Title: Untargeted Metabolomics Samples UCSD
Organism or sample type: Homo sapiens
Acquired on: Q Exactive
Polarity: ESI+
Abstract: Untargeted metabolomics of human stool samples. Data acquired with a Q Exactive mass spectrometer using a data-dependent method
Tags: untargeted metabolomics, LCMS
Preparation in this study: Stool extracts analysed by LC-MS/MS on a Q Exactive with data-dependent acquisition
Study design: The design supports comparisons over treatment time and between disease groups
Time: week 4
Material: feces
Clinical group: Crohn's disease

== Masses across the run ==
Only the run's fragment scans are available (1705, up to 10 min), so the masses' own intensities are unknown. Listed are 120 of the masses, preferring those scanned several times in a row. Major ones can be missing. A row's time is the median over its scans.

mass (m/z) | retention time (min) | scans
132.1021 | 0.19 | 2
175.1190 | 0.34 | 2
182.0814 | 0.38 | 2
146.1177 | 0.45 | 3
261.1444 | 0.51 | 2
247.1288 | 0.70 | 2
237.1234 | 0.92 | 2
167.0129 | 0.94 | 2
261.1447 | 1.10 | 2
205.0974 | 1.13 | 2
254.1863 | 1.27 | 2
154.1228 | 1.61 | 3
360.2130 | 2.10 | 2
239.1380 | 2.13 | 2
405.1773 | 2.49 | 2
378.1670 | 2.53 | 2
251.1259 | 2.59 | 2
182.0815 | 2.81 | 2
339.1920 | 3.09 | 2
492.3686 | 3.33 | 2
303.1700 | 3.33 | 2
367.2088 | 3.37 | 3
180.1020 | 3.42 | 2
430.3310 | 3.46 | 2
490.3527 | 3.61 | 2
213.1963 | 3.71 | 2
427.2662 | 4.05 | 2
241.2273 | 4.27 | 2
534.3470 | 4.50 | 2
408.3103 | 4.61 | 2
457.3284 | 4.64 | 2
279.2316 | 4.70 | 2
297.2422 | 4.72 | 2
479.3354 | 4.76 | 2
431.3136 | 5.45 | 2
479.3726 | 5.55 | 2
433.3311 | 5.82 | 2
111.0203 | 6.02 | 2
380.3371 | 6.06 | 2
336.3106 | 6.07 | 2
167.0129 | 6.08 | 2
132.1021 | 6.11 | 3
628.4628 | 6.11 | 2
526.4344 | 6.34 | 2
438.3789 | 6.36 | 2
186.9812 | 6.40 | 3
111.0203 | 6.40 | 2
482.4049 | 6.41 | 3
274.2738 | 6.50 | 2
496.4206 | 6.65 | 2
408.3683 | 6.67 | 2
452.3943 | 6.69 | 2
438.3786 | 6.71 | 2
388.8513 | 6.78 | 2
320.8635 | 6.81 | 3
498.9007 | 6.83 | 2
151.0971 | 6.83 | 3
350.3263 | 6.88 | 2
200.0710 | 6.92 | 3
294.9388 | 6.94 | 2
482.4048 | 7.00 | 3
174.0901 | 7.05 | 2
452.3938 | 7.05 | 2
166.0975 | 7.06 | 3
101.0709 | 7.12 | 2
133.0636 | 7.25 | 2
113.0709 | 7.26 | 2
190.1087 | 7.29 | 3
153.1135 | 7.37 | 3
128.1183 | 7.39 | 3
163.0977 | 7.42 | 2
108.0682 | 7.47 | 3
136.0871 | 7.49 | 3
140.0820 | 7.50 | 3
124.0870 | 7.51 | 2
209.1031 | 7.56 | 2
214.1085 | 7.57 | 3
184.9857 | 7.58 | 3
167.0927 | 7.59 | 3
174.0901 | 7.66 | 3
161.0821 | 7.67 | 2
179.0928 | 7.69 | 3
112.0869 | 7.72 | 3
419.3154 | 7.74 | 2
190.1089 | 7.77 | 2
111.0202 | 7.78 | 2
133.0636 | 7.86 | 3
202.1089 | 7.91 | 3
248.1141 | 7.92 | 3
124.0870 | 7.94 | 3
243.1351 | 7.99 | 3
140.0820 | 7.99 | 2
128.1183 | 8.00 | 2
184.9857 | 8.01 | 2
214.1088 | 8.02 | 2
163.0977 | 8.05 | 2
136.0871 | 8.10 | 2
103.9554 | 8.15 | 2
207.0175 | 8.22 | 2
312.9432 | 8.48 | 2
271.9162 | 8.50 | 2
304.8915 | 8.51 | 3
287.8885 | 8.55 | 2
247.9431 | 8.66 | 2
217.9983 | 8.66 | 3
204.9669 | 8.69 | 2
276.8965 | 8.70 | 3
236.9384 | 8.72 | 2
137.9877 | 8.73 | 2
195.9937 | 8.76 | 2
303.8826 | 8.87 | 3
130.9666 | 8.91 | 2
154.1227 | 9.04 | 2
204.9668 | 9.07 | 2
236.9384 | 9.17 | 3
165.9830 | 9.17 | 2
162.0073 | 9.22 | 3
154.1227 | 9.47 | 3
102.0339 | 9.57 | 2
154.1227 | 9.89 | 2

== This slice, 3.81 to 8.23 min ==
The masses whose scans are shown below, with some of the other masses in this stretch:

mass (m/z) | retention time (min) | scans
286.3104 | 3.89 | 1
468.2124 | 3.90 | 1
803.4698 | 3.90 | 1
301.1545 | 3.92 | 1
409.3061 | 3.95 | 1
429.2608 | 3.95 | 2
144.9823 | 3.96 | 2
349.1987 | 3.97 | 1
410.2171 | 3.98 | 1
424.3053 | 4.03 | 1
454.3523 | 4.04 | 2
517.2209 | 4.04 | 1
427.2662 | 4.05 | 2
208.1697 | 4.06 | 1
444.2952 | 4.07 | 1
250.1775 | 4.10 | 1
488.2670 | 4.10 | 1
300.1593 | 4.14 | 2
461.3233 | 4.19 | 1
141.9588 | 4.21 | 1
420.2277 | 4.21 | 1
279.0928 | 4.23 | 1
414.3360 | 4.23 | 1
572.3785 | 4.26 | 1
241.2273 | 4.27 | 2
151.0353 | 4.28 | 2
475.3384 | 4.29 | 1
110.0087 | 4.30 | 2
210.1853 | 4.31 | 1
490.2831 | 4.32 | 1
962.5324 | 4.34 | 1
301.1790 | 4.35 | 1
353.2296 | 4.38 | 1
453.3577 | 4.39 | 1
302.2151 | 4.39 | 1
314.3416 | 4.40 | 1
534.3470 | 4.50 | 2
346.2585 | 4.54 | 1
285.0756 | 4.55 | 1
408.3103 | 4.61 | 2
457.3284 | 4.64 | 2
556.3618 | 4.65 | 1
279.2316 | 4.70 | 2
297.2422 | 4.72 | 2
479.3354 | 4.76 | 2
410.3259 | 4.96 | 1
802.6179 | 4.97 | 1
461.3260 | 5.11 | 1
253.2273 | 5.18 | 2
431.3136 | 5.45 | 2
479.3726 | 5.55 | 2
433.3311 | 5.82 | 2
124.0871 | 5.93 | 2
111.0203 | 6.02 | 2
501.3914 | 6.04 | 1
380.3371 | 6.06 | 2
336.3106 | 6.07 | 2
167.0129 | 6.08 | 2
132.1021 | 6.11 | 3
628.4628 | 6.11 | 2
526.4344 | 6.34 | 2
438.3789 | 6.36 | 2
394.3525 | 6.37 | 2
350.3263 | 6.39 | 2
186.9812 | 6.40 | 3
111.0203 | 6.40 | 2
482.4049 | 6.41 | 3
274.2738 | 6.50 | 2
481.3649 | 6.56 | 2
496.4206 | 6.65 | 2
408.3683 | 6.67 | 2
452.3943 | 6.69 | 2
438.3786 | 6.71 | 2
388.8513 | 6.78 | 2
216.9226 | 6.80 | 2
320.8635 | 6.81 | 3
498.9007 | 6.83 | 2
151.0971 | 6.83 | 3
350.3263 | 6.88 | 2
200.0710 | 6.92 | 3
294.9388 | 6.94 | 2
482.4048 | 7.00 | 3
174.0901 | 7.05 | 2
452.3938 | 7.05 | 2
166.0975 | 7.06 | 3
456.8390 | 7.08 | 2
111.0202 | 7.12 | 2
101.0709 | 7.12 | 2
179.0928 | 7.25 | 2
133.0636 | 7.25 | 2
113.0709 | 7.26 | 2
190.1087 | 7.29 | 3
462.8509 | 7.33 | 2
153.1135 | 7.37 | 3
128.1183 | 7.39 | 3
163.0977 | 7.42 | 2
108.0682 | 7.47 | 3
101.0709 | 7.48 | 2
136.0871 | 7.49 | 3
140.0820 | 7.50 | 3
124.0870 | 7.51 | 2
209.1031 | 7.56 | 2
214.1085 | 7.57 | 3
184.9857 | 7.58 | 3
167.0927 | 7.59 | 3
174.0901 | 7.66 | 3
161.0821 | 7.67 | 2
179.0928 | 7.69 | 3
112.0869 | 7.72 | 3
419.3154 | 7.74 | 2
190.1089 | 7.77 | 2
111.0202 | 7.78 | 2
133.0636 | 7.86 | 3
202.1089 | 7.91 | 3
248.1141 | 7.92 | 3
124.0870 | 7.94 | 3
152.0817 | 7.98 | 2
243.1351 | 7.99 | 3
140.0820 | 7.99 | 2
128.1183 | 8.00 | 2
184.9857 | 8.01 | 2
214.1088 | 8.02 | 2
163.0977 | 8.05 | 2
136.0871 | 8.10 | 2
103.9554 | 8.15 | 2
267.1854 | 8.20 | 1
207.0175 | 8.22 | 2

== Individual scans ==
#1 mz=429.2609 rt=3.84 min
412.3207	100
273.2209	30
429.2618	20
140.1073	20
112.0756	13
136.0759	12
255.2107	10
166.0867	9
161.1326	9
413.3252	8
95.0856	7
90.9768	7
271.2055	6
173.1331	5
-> Best ion formula, uncertain: C24H38NaO5+. A better scan would help confirm this. Much of the strong signal is not assigned to this ion.

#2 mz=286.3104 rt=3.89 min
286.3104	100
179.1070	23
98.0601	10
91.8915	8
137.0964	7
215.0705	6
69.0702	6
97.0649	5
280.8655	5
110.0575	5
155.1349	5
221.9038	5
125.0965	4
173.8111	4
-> By mass alone: 69.0702 C5H9+.

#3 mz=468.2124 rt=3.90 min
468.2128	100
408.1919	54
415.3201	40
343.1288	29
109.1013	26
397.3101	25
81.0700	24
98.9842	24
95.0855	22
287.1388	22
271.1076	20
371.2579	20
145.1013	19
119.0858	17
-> Neutral losses: C2H4O2 to 408.1919. Likely formula C25H29N3O6 ([M+H]+, ion C25H30N3O6+). (p = 0.92) Class: Tetrapyrroles and derivatives. A better scan would help confirm this.

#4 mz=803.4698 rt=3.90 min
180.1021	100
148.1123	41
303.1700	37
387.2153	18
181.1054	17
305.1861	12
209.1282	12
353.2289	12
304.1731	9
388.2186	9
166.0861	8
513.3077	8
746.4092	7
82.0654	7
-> By mass alone: 148.1123 C10H14N+, 82.0654 C5H8N+.

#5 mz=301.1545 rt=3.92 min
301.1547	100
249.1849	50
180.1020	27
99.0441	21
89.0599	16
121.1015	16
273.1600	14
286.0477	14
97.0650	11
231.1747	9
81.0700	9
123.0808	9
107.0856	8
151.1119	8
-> Neutral losses: CO to 273.1600. Best ion formula, uncertain: C17H21N2O3+. A better scan would help confirm this. (p = 0.73)

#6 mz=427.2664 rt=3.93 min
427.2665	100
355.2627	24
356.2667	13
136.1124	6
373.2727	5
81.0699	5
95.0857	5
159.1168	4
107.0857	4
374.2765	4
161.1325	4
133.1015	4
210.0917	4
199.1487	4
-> By mass alone: 159.1168 C12H15+, 136.1124 C9H14N+, 107.0857 C8H11+, 95.0857 C7H11+, 81.0699 C6H9+.

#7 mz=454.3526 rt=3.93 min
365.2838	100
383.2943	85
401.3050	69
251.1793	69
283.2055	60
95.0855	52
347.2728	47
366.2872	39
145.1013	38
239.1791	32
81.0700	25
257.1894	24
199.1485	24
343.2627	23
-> Likely formula C26H44O5 ([M+NH4]+, ion C26H48NO5+). (p = 0.90) Class: Steroids and steroid derivatives.

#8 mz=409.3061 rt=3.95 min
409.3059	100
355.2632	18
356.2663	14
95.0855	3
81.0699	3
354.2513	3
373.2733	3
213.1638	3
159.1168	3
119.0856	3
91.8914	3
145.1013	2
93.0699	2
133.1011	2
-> By mass alone: 159.1168 C12H15+, 145.1013 C11H13+, 119.0856 C9H11+, 95.0855 C7H11+, 81.0699 C6H9+.

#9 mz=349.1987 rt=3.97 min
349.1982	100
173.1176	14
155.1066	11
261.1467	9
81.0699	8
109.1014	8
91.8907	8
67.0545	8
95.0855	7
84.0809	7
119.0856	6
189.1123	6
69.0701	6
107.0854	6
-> By mass alone: 173.1176 C9H17O3+, 155.1066 C9H15O2+, 109.1014 C8H13+, 81.0699 C6H9+, 67.0545 C5H7+.

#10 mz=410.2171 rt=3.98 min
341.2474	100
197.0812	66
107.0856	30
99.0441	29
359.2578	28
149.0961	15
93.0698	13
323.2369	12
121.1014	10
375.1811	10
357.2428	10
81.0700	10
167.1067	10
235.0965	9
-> Neutral losses: H2O + NH3 to 375.1811. By mass alone: 149.0961 C10H13O+, 121.1014 C9H13+, 107.0856 C8H11+, 99.0441 C5H7O2+, 93.0698 C7H9+.

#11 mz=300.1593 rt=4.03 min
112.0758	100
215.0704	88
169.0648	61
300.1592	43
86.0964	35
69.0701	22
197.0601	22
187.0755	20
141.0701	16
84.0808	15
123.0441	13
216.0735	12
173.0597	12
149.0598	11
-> [M+H]+ of C18H21NO3; best candidate, uncertain: O=C(C=CC=CC=Cc1ccc(O)c(O)c1)N1CCCCC1. (p = 0.56).
Structure candidates for C18H21NO3 [M+H]+, most likely first: O=C(C=CC=CC=Cc1ccc(O)c(O)c1)N1CCCCC1 (0.56); not listed (0.44)

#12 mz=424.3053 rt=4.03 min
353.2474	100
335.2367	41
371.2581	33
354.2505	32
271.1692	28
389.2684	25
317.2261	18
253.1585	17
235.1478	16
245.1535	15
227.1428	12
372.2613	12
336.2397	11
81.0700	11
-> Neutral losses: H2O + NH3 to 389.2684. [M+NH4]+ of C24H38O5; best candidate, uncertain: 7-Ketodeoxycholic acid, CC(CCC(=O)O)C1CCC2C3C(=O)CC4CC(O)CCC4(C)C3CC(O)C12C. (p = 0.66). Class: Steroids and steroid derivatives.
Structure candidates for C24H38O5 [M+NH4]+, most likely first: 7-Ketodeoxycholic acid, CC(CCC(=O)O)C1CCC2C3C(=O)CC4CC(O)CCC4(C)C3CC(O)C12C (0.66); not listed (0.34)

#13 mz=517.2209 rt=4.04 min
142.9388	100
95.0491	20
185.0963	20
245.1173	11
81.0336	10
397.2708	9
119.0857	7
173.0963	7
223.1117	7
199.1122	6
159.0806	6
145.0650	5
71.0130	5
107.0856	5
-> By mass alone: 119.0857 C9H11+, 95.0491 C6H7O+, 81.0336 C5H5O+.

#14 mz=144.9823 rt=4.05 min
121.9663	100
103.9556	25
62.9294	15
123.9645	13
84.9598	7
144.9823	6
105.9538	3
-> Reads as inorganic or metal-containing ion. (p = 0.80)

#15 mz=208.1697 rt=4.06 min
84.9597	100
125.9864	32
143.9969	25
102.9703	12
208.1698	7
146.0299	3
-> Ion formula C13H22NO+; adduct and structure open. Another ion of the same compound would help confirm this. Much of the strong signal is not assigned to this ion.

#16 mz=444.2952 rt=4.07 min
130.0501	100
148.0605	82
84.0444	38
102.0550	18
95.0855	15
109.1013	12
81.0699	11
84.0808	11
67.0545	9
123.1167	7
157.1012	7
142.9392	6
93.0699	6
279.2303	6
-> Tentatively 2-(17-carboxyheptadecanoylamino)pentanedioic acid, O=C(O)CCCCCCCCCCCCCCCCC(=O)NC(CCC(=O)O)C(=O)O or a related isomer (C23H41NO7, [M+H]+). (p = 0.52). Class: Carboxylic acids and derivatives.
Structure candidates for C23H41NO7 [M+H]+, most likely first: 2-(17-carboxyheptadecanoylamino)pentanedioic acid, O=C(O)CCCCCCCCCCCCCCCCC(=O)NC(CCC(=O)O)C(=O)O (0.17); O=C(O)CCC(NC(=O)CCCCCCCC1OC1CCCCCCCCO)C(=O)O (in silico) (0.05); CCCCCCC(O)CC1OC1CCCCCCCC(=O)NC(CCC(=O)O)C(=O)O (in silico) (0.04); not listed (0.74)

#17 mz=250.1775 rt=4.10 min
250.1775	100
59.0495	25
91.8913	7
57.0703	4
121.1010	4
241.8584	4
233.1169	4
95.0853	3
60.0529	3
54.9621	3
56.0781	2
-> Tentatively 13-aminotridec-8-enoic acid, NCCCCC=CCCCCCCC(=O)O or a related isomer (C13H25NO2, [M+Na]+). (p = 0.62) Class: Fatty Acyls. Another ion of the same compound would help confirm this.

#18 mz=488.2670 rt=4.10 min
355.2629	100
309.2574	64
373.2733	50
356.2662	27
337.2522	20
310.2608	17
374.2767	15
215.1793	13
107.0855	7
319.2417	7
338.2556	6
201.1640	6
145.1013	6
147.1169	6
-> Likely formula C24H38O7S ([M+NH4]+, ion C24H42NO7S+). Much of the strong signal is not assigned to this ion.

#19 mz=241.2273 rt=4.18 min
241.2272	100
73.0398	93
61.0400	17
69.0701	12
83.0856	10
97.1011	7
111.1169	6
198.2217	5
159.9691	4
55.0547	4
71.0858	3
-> Likely formula C14H28N2O ([M+H]+, ion C14H29N2O+). (p = 0.88).
Structure candidates for C14H28N2O [M+H]+, most likely first: 4-undecylimidazolidin-2-one, CCCCCCCCCCCC1CNC(=O)N1 (0.08); 5,5-dipentyl-1,3-diazinan-2-one, CCCCCC1(CCCCC)CNC(=O)NC1 (0.07); 4,5,6-tri(propan-2-yl)-1,3-diazepan-2-one, CC(C)C1CNC(=O)NC(C(C)C)C1C(C)C (0.04); CCCCCC1(CCCCC)CCNC(=O)N1 (in silico) (0.03); not listed (0.78)

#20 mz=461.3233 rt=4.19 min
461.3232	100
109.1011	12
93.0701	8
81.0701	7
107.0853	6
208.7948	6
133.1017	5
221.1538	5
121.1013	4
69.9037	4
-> Tentatively CC(CCC(O)CCO)C1CCC2C3C(O)CC4CC(O)CCC4(C)C3CC(O)C12C or a related isomer (C26H46O5, [M+Na]+). Another ion of the same compound would help confirm this. (p = 0.62)

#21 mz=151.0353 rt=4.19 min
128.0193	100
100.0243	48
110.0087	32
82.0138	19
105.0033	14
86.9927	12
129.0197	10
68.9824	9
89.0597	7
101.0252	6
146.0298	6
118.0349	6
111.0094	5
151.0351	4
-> Reads as magnesium adduct ion (MgC5H7N2O2+). (p = 0.79)

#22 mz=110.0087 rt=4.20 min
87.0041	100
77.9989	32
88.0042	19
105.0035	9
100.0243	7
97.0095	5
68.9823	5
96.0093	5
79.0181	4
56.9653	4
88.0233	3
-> Reads as magnesium adduct ion (MgC3H4NO2+). (p = 0.94)

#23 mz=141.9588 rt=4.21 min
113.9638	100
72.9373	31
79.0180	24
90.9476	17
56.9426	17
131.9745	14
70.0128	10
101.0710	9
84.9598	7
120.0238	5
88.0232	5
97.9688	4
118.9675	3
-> Reads as inorganic or metal-containing ion. (p = 0.80)

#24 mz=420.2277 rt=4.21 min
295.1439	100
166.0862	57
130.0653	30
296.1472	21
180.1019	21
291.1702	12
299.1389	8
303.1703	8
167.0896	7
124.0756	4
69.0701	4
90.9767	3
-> Best ion formula, uncertain: C25H30N3O3+. (p = 0.61)

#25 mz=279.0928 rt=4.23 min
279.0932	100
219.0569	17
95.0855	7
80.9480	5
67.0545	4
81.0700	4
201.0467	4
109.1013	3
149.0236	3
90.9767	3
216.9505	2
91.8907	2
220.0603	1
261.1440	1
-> Neutral losses: C6H6 to 201.0467. Best ion formula, uncertain: C18H16OP+. A better scan would help confirm this.

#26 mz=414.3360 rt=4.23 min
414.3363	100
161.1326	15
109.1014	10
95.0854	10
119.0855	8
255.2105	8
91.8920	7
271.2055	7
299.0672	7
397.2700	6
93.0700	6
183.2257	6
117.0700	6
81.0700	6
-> Best ion formula, uncertain: C27H44NO2+. (p = 0.80)

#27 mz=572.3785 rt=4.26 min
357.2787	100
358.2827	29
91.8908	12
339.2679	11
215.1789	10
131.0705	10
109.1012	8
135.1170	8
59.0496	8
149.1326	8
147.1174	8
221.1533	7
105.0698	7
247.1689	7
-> Likely formula C30H50O9 ([M+NH4]+, ion C30H54NO9+). Much of the strong signal is not assigned to this ion.

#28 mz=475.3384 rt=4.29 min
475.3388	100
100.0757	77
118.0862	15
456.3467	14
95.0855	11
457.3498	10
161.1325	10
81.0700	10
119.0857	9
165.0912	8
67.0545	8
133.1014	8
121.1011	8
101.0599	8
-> Best ion formula, uncertain: C27H48NaO5+. Another ion of the same compound would help confirm this. Much of the strong signal is not assigned to this ion.

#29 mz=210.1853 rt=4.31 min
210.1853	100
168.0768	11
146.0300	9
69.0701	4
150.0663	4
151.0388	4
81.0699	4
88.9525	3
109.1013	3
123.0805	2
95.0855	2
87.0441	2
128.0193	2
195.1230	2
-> Ion formula C13H24NO+; adduct and structure open. Another ion of the same compound would help confirm this.

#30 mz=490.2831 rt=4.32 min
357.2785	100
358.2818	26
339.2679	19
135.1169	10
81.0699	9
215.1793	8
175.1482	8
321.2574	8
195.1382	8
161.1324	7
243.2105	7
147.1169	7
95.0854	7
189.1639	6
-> Ion formula C24H44NO7S+; adduct and structure open. Much of the strong signal is not assigned to this ion.

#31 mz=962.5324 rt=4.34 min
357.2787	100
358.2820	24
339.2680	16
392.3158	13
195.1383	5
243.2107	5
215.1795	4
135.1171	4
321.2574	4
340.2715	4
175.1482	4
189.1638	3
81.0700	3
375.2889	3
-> Likely CC(CCC(=O)O)C1CCC2C3CCC4CC(OS(=O)(=O)O)CCC4(C)C3CC(O)C12C or a close isomer (C24H40O7S, [2M+NH4]+). (p = 0.78) Class: Steroids and steroid derivatives. Another ion of the same compound would help confirm this.

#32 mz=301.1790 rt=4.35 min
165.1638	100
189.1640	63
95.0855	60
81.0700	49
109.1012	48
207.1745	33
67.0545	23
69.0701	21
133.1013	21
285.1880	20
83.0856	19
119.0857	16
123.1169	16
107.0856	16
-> Best ion formula, uncertain: C19H25O3+. Another ion of the same compound would help confirm this. (p = 0.75)

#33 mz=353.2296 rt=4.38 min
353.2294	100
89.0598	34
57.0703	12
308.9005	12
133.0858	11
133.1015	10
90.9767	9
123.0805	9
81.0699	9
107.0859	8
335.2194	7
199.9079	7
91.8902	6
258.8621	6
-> Neutral losses: H2O to 335.2194. Best ion formula, uncertain: C18H34NaO5+. A better scan would help confirm this. (p = 0.74)

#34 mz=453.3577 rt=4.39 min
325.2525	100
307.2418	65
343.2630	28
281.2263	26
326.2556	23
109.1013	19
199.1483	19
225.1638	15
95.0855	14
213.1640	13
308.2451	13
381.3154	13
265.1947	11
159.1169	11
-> Ion formula C27H49O5+; adduct and structure open. Much of the strong signal is not assigned to this ion.

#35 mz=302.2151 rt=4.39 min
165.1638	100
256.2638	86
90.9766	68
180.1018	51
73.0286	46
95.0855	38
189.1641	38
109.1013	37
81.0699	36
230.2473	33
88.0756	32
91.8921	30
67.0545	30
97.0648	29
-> Best ion formula, uncertain: C16H32NO2S+. A better scan would help confirm this. (p = 0.79)

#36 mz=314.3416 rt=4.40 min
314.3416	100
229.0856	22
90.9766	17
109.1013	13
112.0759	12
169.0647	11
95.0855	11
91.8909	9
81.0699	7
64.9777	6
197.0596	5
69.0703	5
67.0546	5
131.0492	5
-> By mass alone: 112.0759 C6H10NO+, 109.1013 C8H13+, 95.0855 C7H11+, 81.0699 C6H9+, 69.0703 C5H9+.

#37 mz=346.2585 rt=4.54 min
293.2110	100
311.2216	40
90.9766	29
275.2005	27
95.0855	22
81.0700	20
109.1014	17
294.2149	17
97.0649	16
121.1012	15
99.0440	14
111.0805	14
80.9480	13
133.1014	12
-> Neutral losses: H2O + NH3 to 311.2216. Best ion formula, uncertain: C18H36NO5+. Another ion of the same compound would help confirm this. (p = 0.54)

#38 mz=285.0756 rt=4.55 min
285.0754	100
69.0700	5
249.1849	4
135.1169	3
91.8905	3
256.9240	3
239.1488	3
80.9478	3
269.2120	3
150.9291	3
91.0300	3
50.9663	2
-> Best ion formula, uncertain: C16H13O5+.

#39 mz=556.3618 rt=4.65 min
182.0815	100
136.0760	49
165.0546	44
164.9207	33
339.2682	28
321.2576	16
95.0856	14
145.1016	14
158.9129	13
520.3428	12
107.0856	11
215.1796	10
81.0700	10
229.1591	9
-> Likely Tyr-DCA, CC(CCC(=O)NC(Cc1ccc(O)cc1)C(=O)O)C1CCC2C3CCC4CC(O)CCC4(C)C3CC(O)C12C or a close isomer (C33H49NO6, [M+H]+). (p = 0.74) Class: Steroids and steroid derivatives.

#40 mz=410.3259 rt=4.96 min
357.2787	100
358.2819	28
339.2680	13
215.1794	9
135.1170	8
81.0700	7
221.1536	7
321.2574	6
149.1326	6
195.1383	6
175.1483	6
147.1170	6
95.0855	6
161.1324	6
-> [M+NH4]+ of Deoxycholic acid (C24H40O4); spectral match. CC(CCC(=O)O)C1CCC2C3CCC4CC(O)CCC4(C)C3CC(O)C12C The spectrum does not separate it from ChenoDeoxyCholic acid (CC(CCC(=O)O)C1CCC2C3C(O)CC4CC(O)CCC4(C)C3CCC12C). (Lipids and lipid-like molecules > Steroids and steroid derivatives)

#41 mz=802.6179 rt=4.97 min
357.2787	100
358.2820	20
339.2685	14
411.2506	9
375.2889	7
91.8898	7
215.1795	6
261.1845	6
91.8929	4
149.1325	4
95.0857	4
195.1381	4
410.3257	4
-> Elutes with scan 40, and together they fit one molecule, C24H40O4, as [M+NH4]+ there and [2M+NH4]+ here. So this ion is probably C48H84NO8+.

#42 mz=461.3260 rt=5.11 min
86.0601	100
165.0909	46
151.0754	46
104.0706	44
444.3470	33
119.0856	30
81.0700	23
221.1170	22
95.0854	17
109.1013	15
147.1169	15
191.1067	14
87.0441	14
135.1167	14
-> Best ion formula, uncertain: C28H45O5+. (p = 0.53)

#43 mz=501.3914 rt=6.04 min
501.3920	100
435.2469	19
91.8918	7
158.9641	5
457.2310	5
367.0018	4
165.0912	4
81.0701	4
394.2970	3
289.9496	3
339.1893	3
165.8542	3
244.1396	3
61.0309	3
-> By mass alone: 81.0701 C6H9+.

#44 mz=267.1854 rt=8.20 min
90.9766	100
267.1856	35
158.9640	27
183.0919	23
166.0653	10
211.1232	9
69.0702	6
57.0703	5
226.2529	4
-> By mass alone: 69.0702 C5H9+, 57.0703 C4H9+.

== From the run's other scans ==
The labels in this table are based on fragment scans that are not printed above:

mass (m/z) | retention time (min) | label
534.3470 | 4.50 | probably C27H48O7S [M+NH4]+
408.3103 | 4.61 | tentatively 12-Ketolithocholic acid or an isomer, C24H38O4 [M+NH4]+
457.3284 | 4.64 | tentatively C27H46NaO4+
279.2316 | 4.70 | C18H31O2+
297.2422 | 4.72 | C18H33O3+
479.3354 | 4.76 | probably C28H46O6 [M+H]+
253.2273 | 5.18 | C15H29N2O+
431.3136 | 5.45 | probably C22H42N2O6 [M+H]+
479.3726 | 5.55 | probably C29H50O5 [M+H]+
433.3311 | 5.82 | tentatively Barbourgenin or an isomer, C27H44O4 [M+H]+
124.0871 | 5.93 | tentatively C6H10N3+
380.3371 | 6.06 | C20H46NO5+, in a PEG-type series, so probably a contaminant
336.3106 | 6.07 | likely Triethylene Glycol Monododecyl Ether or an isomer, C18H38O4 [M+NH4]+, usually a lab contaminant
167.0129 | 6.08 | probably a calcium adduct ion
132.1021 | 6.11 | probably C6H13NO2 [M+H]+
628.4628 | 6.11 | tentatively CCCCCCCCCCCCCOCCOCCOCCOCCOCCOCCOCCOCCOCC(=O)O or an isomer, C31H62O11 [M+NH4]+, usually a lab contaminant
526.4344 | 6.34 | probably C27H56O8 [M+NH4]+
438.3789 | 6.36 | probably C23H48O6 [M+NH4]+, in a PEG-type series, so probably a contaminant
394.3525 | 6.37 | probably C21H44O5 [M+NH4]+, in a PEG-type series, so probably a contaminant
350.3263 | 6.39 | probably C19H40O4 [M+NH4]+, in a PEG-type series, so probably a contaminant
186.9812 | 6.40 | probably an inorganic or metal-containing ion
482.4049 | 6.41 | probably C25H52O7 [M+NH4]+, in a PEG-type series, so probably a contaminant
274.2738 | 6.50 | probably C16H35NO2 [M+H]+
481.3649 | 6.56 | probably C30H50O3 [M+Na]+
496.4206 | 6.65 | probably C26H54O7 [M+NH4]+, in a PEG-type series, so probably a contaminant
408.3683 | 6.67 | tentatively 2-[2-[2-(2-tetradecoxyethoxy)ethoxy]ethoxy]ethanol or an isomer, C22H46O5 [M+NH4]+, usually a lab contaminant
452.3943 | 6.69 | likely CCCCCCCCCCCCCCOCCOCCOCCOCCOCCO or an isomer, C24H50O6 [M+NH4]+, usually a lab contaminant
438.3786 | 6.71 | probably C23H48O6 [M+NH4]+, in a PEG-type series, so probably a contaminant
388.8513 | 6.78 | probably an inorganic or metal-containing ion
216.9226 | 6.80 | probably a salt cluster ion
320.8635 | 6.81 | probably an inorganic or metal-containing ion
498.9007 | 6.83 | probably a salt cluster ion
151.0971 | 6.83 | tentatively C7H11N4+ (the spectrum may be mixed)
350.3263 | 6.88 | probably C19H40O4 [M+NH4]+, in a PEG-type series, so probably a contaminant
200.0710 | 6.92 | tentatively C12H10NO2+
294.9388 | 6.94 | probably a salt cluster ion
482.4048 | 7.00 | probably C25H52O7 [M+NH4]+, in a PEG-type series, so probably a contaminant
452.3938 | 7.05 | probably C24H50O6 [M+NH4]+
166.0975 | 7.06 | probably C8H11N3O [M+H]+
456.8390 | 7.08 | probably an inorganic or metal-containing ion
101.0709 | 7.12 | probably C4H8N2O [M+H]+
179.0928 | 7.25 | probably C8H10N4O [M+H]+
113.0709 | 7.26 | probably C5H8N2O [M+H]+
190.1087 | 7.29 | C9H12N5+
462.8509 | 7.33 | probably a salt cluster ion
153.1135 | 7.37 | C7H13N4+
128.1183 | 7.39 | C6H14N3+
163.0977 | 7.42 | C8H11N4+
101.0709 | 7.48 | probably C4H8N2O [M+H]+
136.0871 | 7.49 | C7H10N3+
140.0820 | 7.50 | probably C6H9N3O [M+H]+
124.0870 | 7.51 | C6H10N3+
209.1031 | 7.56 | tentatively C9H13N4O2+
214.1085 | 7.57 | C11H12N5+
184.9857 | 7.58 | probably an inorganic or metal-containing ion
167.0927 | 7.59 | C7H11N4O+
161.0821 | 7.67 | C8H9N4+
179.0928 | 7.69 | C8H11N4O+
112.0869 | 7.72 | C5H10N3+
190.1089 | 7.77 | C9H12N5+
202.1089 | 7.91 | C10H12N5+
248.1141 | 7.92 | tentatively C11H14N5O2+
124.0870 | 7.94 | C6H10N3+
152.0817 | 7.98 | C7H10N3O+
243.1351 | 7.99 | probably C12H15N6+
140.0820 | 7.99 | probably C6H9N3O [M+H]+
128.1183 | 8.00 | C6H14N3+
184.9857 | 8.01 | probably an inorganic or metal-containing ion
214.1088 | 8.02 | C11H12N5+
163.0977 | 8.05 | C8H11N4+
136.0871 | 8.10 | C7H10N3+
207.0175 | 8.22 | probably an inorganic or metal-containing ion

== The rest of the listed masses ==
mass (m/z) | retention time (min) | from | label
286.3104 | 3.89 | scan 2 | not assigned
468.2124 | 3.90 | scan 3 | probably C25H29N3O6 [M+H]+
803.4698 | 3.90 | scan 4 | not assigned
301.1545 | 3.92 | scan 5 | tentatively C17H21N2O3+
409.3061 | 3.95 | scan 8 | not assigned
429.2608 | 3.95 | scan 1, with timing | probably [M+Na]+ of the molecule that gives 424.3053 (tentatively 7-Ketodeoxycholic acid)
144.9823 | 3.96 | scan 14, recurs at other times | probably an inorganic or metal-containing ion (perhaps background, or a peak's tail)
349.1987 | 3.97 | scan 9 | not assigned
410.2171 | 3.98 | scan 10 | not assigned
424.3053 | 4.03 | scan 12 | tentatively 7-Ketodeoxycholic acid, C24H38O5 [M+NH4]+
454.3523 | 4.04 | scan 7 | probably C26H44O5 [M+NH4]+
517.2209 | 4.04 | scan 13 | not assigned
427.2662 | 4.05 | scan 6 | not assigned
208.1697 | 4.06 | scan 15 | probably C13H22NO+ (the spectrum may be mixed)
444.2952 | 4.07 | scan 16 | tentatively 2-(17-carboxyheptadecanoylamino)pentanedioic acid or an isomer, C23H41NO7 [M+H]+
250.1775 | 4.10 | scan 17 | tentatively 13-aminotridec-8-enoic acid or an isomer, C13H25NO2 [M+Na]+
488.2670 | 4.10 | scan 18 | probably C24H38O7S [M+NH4]+ (the spectrum may be mixed)
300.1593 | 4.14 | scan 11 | tentatively O=C(C=CC=CC=Cc1ccc(O)c(O)c1)N1CCCCC1, C18H21NO3 [M+H]+
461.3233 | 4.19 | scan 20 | tentatively CC(CCC(O)CCO)C1CCC2C3C(O)CC4CC(O)CCC4(C)C3CC(O)C12C or an isomer, C26H46O5 [M+Na]+
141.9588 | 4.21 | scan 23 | probably an inorganic or metal-containing ion
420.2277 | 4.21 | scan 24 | tentatively C25H30N3O3+
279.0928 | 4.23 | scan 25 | tentatively C18H16OP+
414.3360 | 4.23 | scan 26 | tentatively C27H44NO2+
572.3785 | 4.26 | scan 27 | probably C30H50O9 [M+NH4]+ (the spectrum may be mixed)
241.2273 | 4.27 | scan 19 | probably C14H28N2O [M+H]+
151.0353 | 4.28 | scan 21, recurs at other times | probably a magnesium adduct ion (perhaps background, or a peak's tail)
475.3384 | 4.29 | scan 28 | tentatively C27H48NaO5+ (the spectrum may be mixed)
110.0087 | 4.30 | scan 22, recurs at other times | probably a magnesium adduct ion (perhaps background, or a peak's tail)
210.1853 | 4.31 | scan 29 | probably C13H24NO+
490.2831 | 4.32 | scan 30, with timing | probably [M+NH4]+ of the molecule that gives 962.5324 (C24H40O7S)
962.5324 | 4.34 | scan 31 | likely CC(CCC(=O)O)C1CCC2C3CCC4CC(OS(=O)(=O)O)CCC4(C)C3CC(O)C12C or an isomer, C24H40O7S [2M+NH4]+
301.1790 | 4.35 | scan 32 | tentatively C19H25O3+
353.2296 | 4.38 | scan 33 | tentatively C18H34NaO5+
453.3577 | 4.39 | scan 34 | probably C27H49O5+ (the spectrum may be mixed)
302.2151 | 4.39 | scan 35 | tentatively C16H32NO2S+
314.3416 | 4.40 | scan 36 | not assigned
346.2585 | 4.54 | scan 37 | tentatively C18H36NO5+
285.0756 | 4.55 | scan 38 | tentatively C16H13O5+
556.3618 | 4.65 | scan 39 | likely Tyr-DCA or an isomer, C33H49NO6 [M+H]+
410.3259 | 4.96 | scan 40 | putatively Deoxycholic acid or an isomer, C24H40O4 [M+NH4]+
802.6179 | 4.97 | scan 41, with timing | probably [2M+NH4]+ of the molecule that gives 410.3259 (putatively Deoxycholic acid or an isomer)
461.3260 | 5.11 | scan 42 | tentatively C28H45O5+
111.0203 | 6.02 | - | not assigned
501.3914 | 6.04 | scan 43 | not assigned
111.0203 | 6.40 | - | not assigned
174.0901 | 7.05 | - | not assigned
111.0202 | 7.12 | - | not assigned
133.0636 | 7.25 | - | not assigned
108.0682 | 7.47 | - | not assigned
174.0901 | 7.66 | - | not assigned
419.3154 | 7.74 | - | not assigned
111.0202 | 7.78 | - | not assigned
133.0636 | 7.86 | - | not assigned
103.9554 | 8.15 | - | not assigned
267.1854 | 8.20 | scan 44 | not assigned

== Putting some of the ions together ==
- At 4.03 min, 2 masses probably come from one molecule, tentatively 7-Ketodeoxycholic acid (C24H38O5): 424.3053 [M+NH4]+ and 429.2608 [M+Na]+.
- At 4.34 min, 2 masses probably come from one molecule, likely CC(CCC(=O)O)C1CCC2C3CCC4CC(OS(=O)(=O)O)CCC4(C)C3CC(O)C12C or an isomer (C24H40O7S): 962.5324 [2M+NH4]+ and 490.2831 [M+NH4]+.
- At 4.96 min, 2 masses probably come from one molecule, putatively Deoxycholic acid or an isomer (C24H40O4): 410.3259 [M+NH4]+ and 802.6179 [2M+NH4]+.